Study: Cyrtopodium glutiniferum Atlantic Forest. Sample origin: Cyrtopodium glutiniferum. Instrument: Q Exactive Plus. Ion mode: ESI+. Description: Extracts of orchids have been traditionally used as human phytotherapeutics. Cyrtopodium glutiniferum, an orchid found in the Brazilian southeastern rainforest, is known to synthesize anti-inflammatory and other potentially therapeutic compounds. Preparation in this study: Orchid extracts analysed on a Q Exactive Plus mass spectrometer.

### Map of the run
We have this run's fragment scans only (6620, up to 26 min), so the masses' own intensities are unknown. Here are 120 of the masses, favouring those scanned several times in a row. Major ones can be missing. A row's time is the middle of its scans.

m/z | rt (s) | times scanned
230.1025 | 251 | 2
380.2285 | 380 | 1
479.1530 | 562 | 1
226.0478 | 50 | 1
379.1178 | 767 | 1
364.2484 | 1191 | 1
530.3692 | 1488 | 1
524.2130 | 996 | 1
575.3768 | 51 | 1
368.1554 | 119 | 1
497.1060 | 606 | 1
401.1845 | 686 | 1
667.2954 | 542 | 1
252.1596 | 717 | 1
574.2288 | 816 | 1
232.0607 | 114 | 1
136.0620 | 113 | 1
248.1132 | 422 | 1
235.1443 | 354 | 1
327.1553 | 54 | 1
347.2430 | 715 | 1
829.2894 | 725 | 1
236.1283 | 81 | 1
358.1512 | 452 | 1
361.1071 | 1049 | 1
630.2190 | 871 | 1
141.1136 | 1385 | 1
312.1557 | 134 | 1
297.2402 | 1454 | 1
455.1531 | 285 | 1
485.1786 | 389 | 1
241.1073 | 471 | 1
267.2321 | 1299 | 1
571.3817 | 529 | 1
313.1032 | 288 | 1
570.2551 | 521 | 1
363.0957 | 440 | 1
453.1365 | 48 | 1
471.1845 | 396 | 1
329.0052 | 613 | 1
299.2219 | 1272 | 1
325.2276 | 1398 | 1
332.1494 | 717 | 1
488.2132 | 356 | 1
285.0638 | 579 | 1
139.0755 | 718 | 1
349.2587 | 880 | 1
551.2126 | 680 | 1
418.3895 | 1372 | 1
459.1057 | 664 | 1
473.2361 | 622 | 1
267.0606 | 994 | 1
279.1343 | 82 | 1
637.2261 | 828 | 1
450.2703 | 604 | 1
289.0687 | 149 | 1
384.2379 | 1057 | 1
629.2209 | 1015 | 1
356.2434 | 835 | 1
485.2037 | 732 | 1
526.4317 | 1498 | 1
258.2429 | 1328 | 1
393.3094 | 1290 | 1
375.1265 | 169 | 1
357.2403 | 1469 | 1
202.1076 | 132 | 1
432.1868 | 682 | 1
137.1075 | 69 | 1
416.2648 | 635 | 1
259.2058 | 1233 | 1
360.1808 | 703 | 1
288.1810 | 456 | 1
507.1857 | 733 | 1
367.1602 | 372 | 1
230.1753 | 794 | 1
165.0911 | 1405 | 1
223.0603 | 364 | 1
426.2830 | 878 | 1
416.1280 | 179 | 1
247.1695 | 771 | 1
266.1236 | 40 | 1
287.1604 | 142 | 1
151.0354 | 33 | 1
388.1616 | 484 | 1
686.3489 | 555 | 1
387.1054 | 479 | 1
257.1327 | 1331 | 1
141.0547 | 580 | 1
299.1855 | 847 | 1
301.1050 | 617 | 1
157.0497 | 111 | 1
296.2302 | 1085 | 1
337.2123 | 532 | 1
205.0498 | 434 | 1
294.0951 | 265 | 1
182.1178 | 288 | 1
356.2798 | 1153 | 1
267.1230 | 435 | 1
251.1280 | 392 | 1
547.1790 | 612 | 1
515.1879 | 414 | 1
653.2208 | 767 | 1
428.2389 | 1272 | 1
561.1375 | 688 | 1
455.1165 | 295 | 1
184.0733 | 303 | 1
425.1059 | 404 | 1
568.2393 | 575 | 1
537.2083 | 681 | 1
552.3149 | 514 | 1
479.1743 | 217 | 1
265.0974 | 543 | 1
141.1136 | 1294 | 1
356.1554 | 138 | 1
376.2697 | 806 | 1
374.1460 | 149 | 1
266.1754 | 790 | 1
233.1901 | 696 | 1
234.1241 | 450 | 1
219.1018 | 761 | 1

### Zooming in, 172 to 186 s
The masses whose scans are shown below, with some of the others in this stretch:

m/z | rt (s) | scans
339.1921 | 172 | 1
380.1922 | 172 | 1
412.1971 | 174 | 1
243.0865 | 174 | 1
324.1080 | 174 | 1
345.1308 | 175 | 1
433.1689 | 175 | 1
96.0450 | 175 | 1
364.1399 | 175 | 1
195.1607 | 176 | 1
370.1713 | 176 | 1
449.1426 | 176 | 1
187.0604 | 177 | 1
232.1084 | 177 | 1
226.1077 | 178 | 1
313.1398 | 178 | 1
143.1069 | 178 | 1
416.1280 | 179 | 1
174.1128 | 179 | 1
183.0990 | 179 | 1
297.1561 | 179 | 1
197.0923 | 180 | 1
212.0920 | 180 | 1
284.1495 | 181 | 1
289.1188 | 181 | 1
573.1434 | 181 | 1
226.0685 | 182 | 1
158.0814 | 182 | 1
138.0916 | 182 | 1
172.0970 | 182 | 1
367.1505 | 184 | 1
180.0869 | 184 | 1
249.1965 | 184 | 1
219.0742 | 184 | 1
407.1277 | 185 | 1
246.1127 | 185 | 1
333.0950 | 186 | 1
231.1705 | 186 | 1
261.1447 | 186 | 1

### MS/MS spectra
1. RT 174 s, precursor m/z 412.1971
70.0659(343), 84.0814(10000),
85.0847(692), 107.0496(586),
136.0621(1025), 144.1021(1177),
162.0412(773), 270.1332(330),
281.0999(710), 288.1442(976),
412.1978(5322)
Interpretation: C20H30NO8+; most likely C20H29NO8 as [M+H]+. No structure assigned. (p = 0.83).
Peaks:
  412.1978 C20H30NO8+ (precursor)
  162.0412 C5H8NO5+
  144.1021 C7H14NO2+
  107.0496 C7H7O+
  84.0814 C5H10N+

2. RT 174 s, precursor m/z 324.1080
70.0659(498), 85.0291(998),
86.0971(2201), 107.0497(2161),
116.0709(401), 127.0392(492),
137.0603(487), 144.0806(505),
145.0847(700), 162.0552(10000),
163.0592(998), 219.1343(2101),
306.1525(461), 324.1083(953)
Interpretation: Best ion formula, uncertain: C15H18NO7+. Another ion of the same compound would help confirm this. (p = 0.83).
Peaks:
  324.1083 C15H18NO7+ (precursor)
  162.0552 C9H8NO2+
  144.0806 C10H10N+
  137.0603 C8H9O2+
  127.0392 C6H7O3+
  116.0709 C5H10NO2+
  107.0497 C7H7O+
  86.0971 C5H12N+
  85.0291 C4H5O2+
  70.0659 C4H8N+

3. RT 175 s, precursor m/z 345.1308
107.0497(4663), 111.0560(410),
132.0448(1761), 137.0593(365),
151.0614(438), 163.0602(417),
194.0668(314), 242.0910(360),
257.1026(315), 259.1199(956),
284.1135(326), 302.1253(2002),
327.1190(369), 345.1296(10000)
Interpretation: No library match. Candidate ion formulas, none certain: C15H17N6O4+, score 0.28. Precursor loses HNCO to 302.1253. Low-mass fragments fit 111.0560 C5H7N2O+, 107.0497 C7H7O+.

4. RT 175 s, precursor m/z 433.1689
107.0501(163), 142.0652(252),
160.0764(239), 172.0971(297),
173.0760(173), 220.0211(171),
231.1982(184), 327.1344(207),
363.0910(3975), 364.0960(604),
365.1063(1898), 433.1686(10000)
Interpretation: C17H30NaO11+; most likely C17H30O11 as [M+Na]+. No structure assigned. A better scan would help confirm this. (p = 0.71).
Peaks:
  433.1686 C17H30NaO11+ (precursor)
  365.1063 C12H22NaO11+ loss of C5H8
  363.0910 C12H20NaO11+ loss of C5H10
  107.0501 C7H7O+

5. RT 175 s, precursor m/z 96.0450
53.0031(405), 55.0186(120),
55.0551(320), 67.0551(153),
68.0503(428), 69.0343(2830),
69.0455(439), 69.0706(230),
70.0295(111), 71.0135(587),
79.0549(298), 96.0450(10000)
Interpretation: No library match. No formula scored well. Precursor loses HCN to 69.0343, CO to 68.0503.

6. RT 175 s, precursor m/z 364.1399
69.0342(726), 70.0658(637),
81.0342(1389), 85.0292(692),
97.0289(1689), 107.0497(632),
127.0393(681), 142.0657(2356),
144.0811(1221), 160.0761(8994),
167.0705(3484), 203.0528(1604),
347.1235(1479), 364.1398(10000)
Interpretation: C18H22NO7+; most likely C18H21NO7 as [M+H]+. No structure assigned. (p = 0.92).
Possible structures for C18H21NO7 [M+H]+ (probability):
  CC(=O)OCC1OC(OCc2cnc3ccccc3c2)C(O)C(O)C1O (in silico), p=8%
  CC(=O)OCC1OC(OCc2ccc3cccnc3c2)C(O)C(O)C1O (in silico), p=3%
  not listed, p=89%
Peaks:
  364.1398 C18H22NO7+ (precursor)
  167.0705 C9H11O3+
  160.0761 C10H10NO+
  144.0811 C10H10N+
  142.0657 C10H8N+
  127.0393 C6H7O3+
  107.0497 C7H7O+
  97.0289 C5H5O2+
  85.0292 C4H5O2+
  81.0342 C5H5O+
  70.0658 C4H8N+
  69.0342 C4H5O+

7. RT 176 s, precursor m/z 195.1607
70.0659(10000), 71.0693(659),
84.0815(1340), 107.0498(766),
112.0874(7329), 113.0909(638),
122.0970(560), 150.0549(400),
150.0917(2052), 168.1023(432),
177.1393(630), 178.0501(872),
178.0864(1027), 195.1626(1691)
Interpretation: Best ion formula, uncertain: C10H19N4+. (p = 0.82).
Peaks:
  195.1626 C10H19N4+ (precursor)
  122.0970 C8H12N+ loss of C2H7N3
  112.0874 C5H10N3+ loss of C5H9N
  84.0815 C5H10N+
  70.0659 C4H8N+

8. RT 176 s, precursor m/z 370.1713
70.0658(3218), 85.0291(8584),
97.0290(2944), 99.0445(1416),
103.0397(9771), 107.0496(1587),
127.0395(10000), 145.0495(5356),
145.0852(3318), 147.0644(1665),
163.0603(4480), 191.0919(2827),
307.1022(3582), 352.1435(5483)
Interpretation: Composition C14H28NO10+; not identified further. (p = 0.99).
Peaks:
  191.0919 C8H15O5+
  163.0603 C6H11O5+
  145.0495 C6H9O4+
  127.0395 C6H7O3+
  107.0496 C7H7O+
  103.0397 C4H7O3+
  99.0445 C5H7O2+
  97.0290 C5H5O2+
  85.0291 C4H5O2+

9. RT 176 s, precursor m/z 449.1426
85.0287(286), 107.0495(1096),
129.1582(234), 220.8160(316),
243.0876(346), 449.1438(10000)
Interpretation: Elutes with scan 4, and together they fit one molecule, C17H30O11, as [M+Na]+ there and [M+K]+ here. Going by this scan only: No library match. Candidate ion formulas, none certain: C20H26NaO10+, score 0.29. Low-mass fragments fit 107.0495 C7H7O+, 85.0287 C4H5O2+.

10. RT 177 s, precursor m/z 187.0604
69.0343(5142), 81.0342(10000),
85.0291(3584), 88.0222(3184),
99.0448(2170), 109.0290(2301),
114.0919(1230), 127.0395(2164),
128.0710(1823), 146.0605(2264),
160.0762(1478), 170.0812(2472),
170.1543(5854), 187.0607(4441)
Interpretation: Composition C8H11O5+; not identified further. (p = 0.94).
Possible structures for C8H12O6 [M+H-H2O]+ (probability):
  CC(=O)OC1C(O)C2COC(O2)C1O, p=13%
  CC(=O)OC1C2OCC(O2)C(O)C1O, p=12%
  not listed, p=75%
Peaks:
  187.0607 C8H11O5+ (precursor)
  127.0395 C6H7O3+ loss of C2H4O2
  109.0290 C6H5O2+ loss of C2H6O3
  99.0448 C5H7O2+ loss of C3H4O3
  85.0291 C4H5O2+
  81.0342 C5H5O+
  69.0343 C4H5O+

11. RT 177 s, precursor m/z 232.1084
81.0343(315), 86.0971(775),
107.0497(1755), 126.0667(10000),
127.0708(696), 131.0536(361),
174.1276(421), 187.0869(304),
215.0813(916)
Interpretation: C12H14N3O2+; most likely C12H13N3O2 as [M+H]+. No structure assigned. (p = 0.78).
Peaks:
  126.0667 C5H8N3O+
  107.0497 C7H7O+

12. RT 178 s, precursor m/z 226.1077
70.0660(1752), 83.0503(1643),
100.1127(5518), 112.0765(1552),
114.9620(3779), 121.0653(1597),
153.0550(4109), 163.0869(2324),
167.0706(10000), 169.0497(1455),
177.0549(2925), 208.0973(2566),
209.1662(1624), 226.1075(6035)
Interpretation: C11H16NO4+; most likely C11H15NO4 as [M+H]+. No structure assigned. (p = 0.80).
Peaks:
  226.1075 C11H16NO4+ (precursor)
  208.0973 C11H14NO3+ loss of H2O
  177.0549 C10H9O3+
  169.0497 C8H9O4+ loss of C3H7N
  167.0706 C9H11O3+ loss of C2H5NO
  153.0550 C8H9O3+ loss of C3H7NO
  121.0653 C8H9O+
  112.0765 C6H10NO+
  83.0503 C5H7O+
  70.0660 C4H8N+

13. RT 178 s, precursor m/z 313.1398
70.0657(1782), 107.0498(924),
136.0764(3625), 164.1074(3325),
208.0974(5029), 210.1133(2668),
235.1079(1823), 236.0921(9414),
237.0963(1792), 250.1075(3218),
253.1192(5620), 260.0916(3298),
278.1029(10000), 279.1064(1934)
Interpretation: Best ion formula, uncertain: C14H21N2O6+. (p = 0.76).
Peaks:
  278.1029 C14H16NO5+ loss of H2O + NH3
  253.1192 C12H17N2O4+ loss of C2H4O2
  250.1075 C13H16NO4+ loss of CH5NO2
  236.0921 C12H14NO4+ loss of C2H7NO2
  235.1079 C12H15N2O3+ loss of C2H6O3
  210.1133 C11H16NO3+
  208.0974 C11H14NO3+
  164.1074 C10H14NO+
  136.0764 C8H10NO+
  107.0498 C7H7O+
  70.0657 C4H8N+

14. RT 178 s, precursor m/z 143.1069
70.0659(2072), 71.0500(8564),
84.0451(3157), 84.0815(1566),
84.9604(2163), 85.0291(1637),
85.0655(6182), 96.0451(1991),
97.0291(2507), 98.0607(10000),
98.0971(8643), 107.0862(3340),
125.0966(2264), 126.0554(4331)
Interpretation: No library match. No formula scored well. Precursor loses H2O to 125.0966, 2 H2O to 107.0862. Low-mass fragments fit 125.0966 C8H13O+, 98.0971 C6H12N+, 98.0607 C5H8NO+, 85.0655 C5H9O+, 85.0291 C4H5O2+, 84.0815 C5H10N+, 84.0451 C4H6NO+. Commonly read as 84.0815 (lysine or pipecolate immonium), 84.0451 (glutamate or glutamine fragment), though other structures fit.

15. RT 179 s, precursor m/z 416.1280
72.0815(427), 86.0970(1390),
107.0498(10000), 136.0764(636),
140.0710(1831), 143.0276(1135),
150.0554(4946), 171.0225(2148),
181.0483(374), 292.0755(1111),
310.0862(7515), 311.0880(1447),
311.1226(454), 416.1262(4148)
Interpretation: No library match. Candidate ion formulas, none certain: C20H22N3O5S+, score 0.88. If right, neutral C20H21N3O5S, [M+H]+. Under C20H22N3O5S+: assigned product ions: 311.1226 C18H19N2OS+, 310.0862 C13H16N3O4S+, 292.0755 C13H14N3O3S+, 171.0225 C6H7N2O2S+, 150.0554 C8H8NO2+, 143.0276 C5H7N2OS+, 140.0710 C7H10NO2+, 136.0764 C8H10NO+, 107.0498 C7H7O+, 86.0970 C5H12N+, 72.0815 C4H10N+.

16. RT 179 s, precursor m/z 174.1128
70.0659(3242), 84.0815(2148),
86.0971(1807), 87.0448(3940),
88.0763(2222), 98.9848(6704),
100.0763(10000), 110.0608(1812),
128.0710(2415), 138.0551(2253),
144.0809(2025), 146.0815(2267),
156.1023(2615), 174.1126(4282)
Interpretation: Composition C8H16NO3+; not identified further. (p = 0.99).
Peaks:
  174.1126 C8H16NO3+ (precursor)
  156.1023 C8H14NO2+ loss of H2O
  146.0815 C6H12NO3+ loss of C2H4
  128.0710 C6H10NO2+ loss of C2H6O
  110.0608 C6H8NO+
  100.0763 C5H10NO+ loss of C3H6O2
  88.0763 C4H10NO+ loss of C4H6O2
  87.0448 C4H7O2+ loss of C4H9NO
  86.0971 C5H12N+ loss of C3H4O3
  84.0815 C5H10N+ loss of C3H6O3
  70.0659 C4H8N+

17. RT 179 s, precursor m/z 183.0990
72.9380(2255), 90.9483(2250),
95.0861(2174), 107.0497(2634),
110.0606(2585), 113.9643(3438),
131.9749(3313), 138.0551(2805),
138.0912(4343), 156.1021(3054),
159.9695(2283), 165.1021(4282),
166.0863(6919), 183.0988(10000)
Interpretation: Best ion formula, uncertain: C6H11N6O+. The call may need more than this one scan.

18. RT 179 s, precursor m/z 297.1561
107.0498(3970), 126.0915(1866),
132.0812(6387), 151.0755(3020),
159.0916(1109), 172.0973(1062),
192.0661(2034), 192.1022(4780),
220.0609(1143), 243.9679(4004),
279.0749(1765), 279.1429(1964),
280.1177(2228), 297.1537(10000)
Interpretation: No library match. No formula scored well. Low-mass fragments fit 172.0973 C8H14NO3+, 132.0812 C9H10N+, 126.0915 C7H12NO+, 107.0498 C7H7O+.

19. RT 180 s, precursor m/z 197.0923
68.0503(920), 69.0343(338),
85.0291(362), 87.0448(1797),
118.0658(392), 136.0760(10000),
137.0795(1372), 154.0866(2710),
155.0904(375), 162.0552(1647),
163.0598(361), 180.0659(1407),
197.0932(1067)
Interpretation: C9H13N2O3+; most likely C9H12N2O3 as [M+H]+. No structure assigned. (p = 0.91).
Possible structures for C9H12N2O3 [M+H]+ (probability):
  NC(=O)c1ccn(CCCC(=O)O)c1 (in silico), p=10%
  NC(=O)c1cccn1CCCC(=O)O (in silico), p=4%
  not listed, p=86%
Peaks:
  197.0932 C9H13N2O3+ (precursor)
  180.0659 C9H10NO3+ loss of NH3
  162.0552 C9H8NO2+ loss of H2O + NH3
  154.0866 C8H12NO2+ loss of HNCO
  136.0760 C8H10NO+ loss of CH3NO2
  87.0448 C4H7O2+
  68.0503 C4H6N+

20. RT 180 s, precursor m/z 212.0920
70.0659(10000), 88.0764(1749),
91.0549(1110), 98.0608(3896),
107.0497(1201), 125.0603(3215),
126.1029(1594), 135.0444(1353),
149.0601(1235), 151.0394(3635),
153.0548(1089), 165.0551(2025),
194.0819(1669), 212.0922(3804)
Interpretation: Composition C10H14NO4+; not identified further. (p = 1.00).
Peaks:
  212.0922 C10H14NO4+ (precursor)
  194.0819 C10H12NO3+ loss of H2O
  165.0551 C9H9O3+ loss of CH5NO
  153.0548 C8H9O3+ loss of C2H5NO
  151.0394 C8H7O3+ loss of C2H7NO
  149.0601 C9H9O2+ loss of CH5NO2
  135.0444 C8H7O2+ loss of C2H7NO2
  125.0603 C7H9O2+ loss of C3H5NO2
  107.0497 C7H7O+
  91.0549 C7H7+

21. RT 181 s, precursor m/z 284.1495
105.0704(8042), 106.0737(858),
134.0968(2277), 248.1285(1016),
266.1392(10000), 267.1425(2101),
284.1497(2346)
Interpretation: C14H22NO5+; most likely C14H21NO5 as [M+H]+. No structure assigned. (p = 1.00).
Possible structures for C14H21NO5 [M+H]+ (probability):
  3,4,5,6-tetrahydroxy-2-(2-phenylethylamino)hexanal, O=CC(NCCc1ccccc1)C(O)C(O)C(O)CO, p=11%
  OCC1OC(O)(CNCCc2ccccc2)C(O)C1O (in silico), p=5%
  OC1COC(O)(CNCCc2ccccc2)C(O)C1O (in silico), p=5%
  OCC1(O)OC(CNCCc2ccccc2)C(O)C1O, p=3%
  not listed, p=76%
Peaks:
  284.1497 C14H22NO5+ (precursor)
  266.1392 C14H20NO4+ loss of H2O
  248.1285 C14H18NO3+ loss of 2 H2O
  134.0968 C9H12N+
  105.0704 C8H9+

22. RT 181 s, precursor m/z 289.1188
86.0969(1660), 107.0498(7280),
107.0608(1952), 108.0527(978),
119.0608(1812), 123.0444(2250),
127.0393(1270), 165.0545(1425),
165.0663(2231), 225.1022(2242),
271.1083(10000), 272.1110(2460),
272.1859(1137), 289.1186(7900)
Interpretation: C15H17N2O4+; most likely C15H16N2O4 as [M+H]+. No structure assigned. (p = 0.94).
Peaks:
  289.1186 C15H17N2O4+ (precursor)
  271.1083 C15H15N2O3+ loss of H2O
  225.1022 C14H13N2O+ loss of CH2O2 + H2O
  165.0663 C8H9N2O2+
  165.0545 C9H9O3+
  127.0393 C6H7O3+
  123.0444 C7H7O2+
  119.0608 C7H7N2+
  107.0608 C6H7N2+
  107.0498 C7H7O+
  86.0969 C5H12N+

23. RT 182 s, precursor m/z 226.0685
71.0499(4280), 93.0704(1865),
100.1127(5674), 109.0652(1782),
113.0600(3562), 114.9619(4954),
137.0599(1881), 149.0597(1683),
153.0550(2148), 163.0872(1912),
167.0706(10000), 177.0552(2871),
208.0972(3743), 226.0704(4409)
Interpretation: Best ion formula, uncertain: C8H13NNaO5+. Another ion of the same compound would help confirm this.

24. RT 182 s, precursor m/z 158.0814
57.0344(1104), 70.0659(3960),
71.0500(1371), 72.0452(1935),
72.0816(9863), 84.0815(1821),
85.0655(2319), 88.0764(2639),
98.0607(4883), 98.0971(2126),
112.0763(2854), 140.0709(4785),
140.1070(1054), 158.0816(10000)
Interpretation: C7H12NO3+; most likely C7H11NO3 as [M+H]+. No structure assigned. (p = 0.82).
Peaks:
  158.0816 C7H12NO3+ (precursor)
  140.0709 C7H10NO2+ loss of H2O
  112.0763 C6H10NO+ loss of CH2O2
  98.0607 C5H8NO+ loss of C2H4O2
  88.0764 C4H10NO+ loss of C3H2O2
  85.0655 C5H9O+ loss of C2H3NO2
  84.0815 C5H10N+ loss of C2H2O3
  72.0816 C4H10N+ loss of C3H2O3
  72.0452 C3H6NO+ loss of C4H6O2
  71.0500 C4H7O+ loss of C3H5NO2
  70.0659 C4H8N+ loss of C3H4O3
  57.0344 C3H5O+

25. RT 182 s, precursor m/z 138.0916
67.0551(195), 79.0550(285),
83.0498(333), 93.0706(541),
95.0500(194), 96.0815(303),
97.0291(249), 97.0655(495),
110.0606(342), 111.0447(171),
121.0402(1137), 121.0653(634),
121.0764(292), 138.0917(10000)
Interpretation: Composition C8H12NO+; not identified further. (p = 0.99).
Peaks:
  138.0917 C8H12NO+ (precursor)
  121.0653 C8H9O+ loss of NH3
  110.0606 C6H8NO+ loss of C2H4
  97.0655 C6H9O+ loss of C2H3N
  96.0815 C6H10N+ loss of C2H2O
  95.0500 C6H7O+ loss of C2H5N
  93.0706 C7H9+ loss of CH3NO
  83.0498 C5H7O+ loss of C3H5N
  79.0550 C6H7+ loss of C2H5NO
  67.0551 C5H7+ loss of C3H5NO

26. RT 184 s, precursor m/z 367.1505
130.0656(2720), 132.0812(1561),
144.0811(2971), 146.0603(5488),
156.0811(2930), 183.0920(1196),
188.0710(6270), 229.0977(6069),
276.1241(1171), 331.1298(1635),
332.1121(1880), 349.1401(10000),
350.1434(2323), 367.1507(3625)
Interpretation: Likely 1-beta-D-Glucopyranosyl-L-tryptophan, NC(Cc1cn(C2OC(CO)C(O)C(O)C2O)c2ccccc12)C(=O)O or a close isomer (C17H22N2O7, [M+H]+). (p = 0.84).
Peaks:
  367.1507 C17H23N2O7+ (precursor)
  349.1401 C17H21N2O6+ loss of H2O
  331.1298 C17H19N2O5+ loss of 2 H2O
  276.1241 C15H18NO4+ loss of C2H5NO3
  229.0977 C13H13N2O2+
  188.0710 C11H10NO2+
  183.0920 C12H11N2+
  156.0811 C11H10N+
  146.0603 C9H8NO+
  144.0811 C10H10N+
  132.0812 C9H10N+
  130.0656 C9H8N+

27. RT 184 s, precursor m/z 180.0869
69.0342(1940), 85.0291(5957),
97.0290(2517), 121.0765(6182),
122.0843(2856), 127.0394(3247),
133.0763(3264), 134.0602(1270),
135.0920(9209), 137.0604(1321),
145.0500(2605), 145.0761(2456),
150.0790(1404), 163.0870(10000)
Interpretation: Best ion formula, uncertain: C6H14NO5+. Some main peaks are unassigned, so the spectrum may be mixed.

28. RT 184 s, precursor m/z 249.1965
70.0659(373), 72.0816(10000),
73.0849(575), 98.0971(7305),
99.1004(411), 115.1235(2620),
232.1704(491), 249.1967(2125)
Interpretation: C15H25N2O+; most likely C15H24N2O as [M+H]+. No structure assigned. (p = 0.72).
Peaks:
  249.1967 C15H25N2O+ (precursor)
  232.1704 C15H22NO+ loss of NH3
  115.1235 C6H15N2+
  98.0971 C6H12N+
  72.0816 C4H10N+

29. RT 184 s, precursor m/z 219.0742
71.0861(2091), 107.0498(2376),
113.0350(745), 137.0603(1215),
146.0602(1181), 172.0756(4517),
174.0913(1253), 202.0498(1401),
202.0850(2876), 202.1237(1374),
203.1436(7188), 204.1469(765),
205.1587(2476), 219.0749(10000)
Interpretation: Elutes with scan 19, and the two masses fit one molecule, C9H12N2O3, as [M+H]+ there and [M+Na]+ here. So this ion is probably C9H12N2NaO3+.

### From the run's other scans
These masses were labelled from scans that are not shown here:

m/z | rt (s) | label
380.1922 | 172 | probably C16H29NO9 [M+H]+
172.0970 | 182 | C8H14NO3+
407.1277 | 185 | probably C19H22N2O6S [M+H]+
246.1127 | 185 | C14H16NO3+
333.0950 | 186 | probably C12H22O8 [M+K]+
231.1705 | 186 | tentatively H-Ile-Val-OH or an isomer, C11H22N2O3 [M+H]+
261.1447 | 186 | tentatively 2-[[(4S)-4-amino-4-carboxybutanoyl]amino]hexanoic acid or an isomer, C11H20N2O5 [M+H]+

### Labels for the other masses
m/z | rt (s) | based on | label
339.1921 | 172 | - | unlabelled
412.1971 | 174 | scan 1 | probably C20H29NO8 [M+H]+
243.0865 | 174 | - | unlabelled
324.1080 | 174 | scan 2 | tentatively C15H18NO7+
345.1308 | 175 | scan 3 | unlabelled
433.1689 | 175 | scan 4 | probably C17H30O11 [M+Na]+
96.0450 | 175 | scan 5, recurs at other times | unlabelled (perhaps background, or a peak's tail)
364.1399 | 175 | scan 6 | probably C18H21NO7 [M+H]+
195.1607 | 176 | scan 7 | tentatively C10H19N4+
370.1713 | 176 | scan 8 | C14H28NO10+
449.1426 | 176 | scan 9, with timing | probably [M+K]+ of the molecule that gives 433.1689 (C17H30O11)
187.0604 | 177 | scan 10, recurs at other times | C8H11O5+ (perhaps background, or a peak's tail)
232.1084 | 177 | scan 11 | probably C12H13N3O2 [M+H]+
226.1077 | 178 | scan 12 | probably C11H15NO4 [M+H]+
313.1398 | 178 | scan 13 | tentatively C14H21N2O6+
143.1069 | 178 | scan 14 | unlabelled
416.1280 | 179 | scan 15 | unlabelled
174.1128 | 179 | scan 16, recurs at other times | C8H16NO3+ (perhaps background, or a peak's tail)
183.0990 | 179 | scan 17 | tentatively C6H11N6O+
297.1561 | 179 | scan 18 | unlabelled
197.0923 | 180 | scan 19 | probably C9H12N2O3 [M+H]+
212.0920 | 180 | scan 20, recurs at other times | C10H14NO4+ (perhaps background, or a peak's tail)
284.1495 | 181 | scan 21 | probably C14H21NO5 [M+H]+
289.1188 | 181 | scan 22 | probably C15H16N2O4 [M+H]+
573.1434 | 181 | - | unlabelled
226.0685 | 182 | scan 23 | tentatively C8H13NNaO5+
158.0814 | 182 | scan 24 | probably C7H11NO3 [M+H]+
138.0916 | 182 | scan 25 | C8H12NO+
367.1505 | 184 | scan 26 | likely 1-beta-D-Glucopyranosyl-L-tryptophan or an isomer, C17H22N2O7 [M+H]+
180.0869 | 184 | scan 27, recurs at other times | tentatively C6H14NO5+ (the spectrum may be mixed) (perhaps background, or a peak's tail)
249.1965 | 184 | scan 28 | probably C15H24N2O [M+H]+
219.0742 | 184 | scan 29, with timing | probably [M+Na]+ of the molecule that gives 197.0923 (C9H12N2O3)

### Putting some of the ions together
- At 175 s, 2 masses probably come from one molecule, C17H30O11: 433.1689 [M+Na]+ and 449.1426 [M+K]+.
- At 180 s, 2 masses probably come from one molecule, C9H12N2O3: 197.0923 [M+H]+ and 219.0742 [M+Na]+.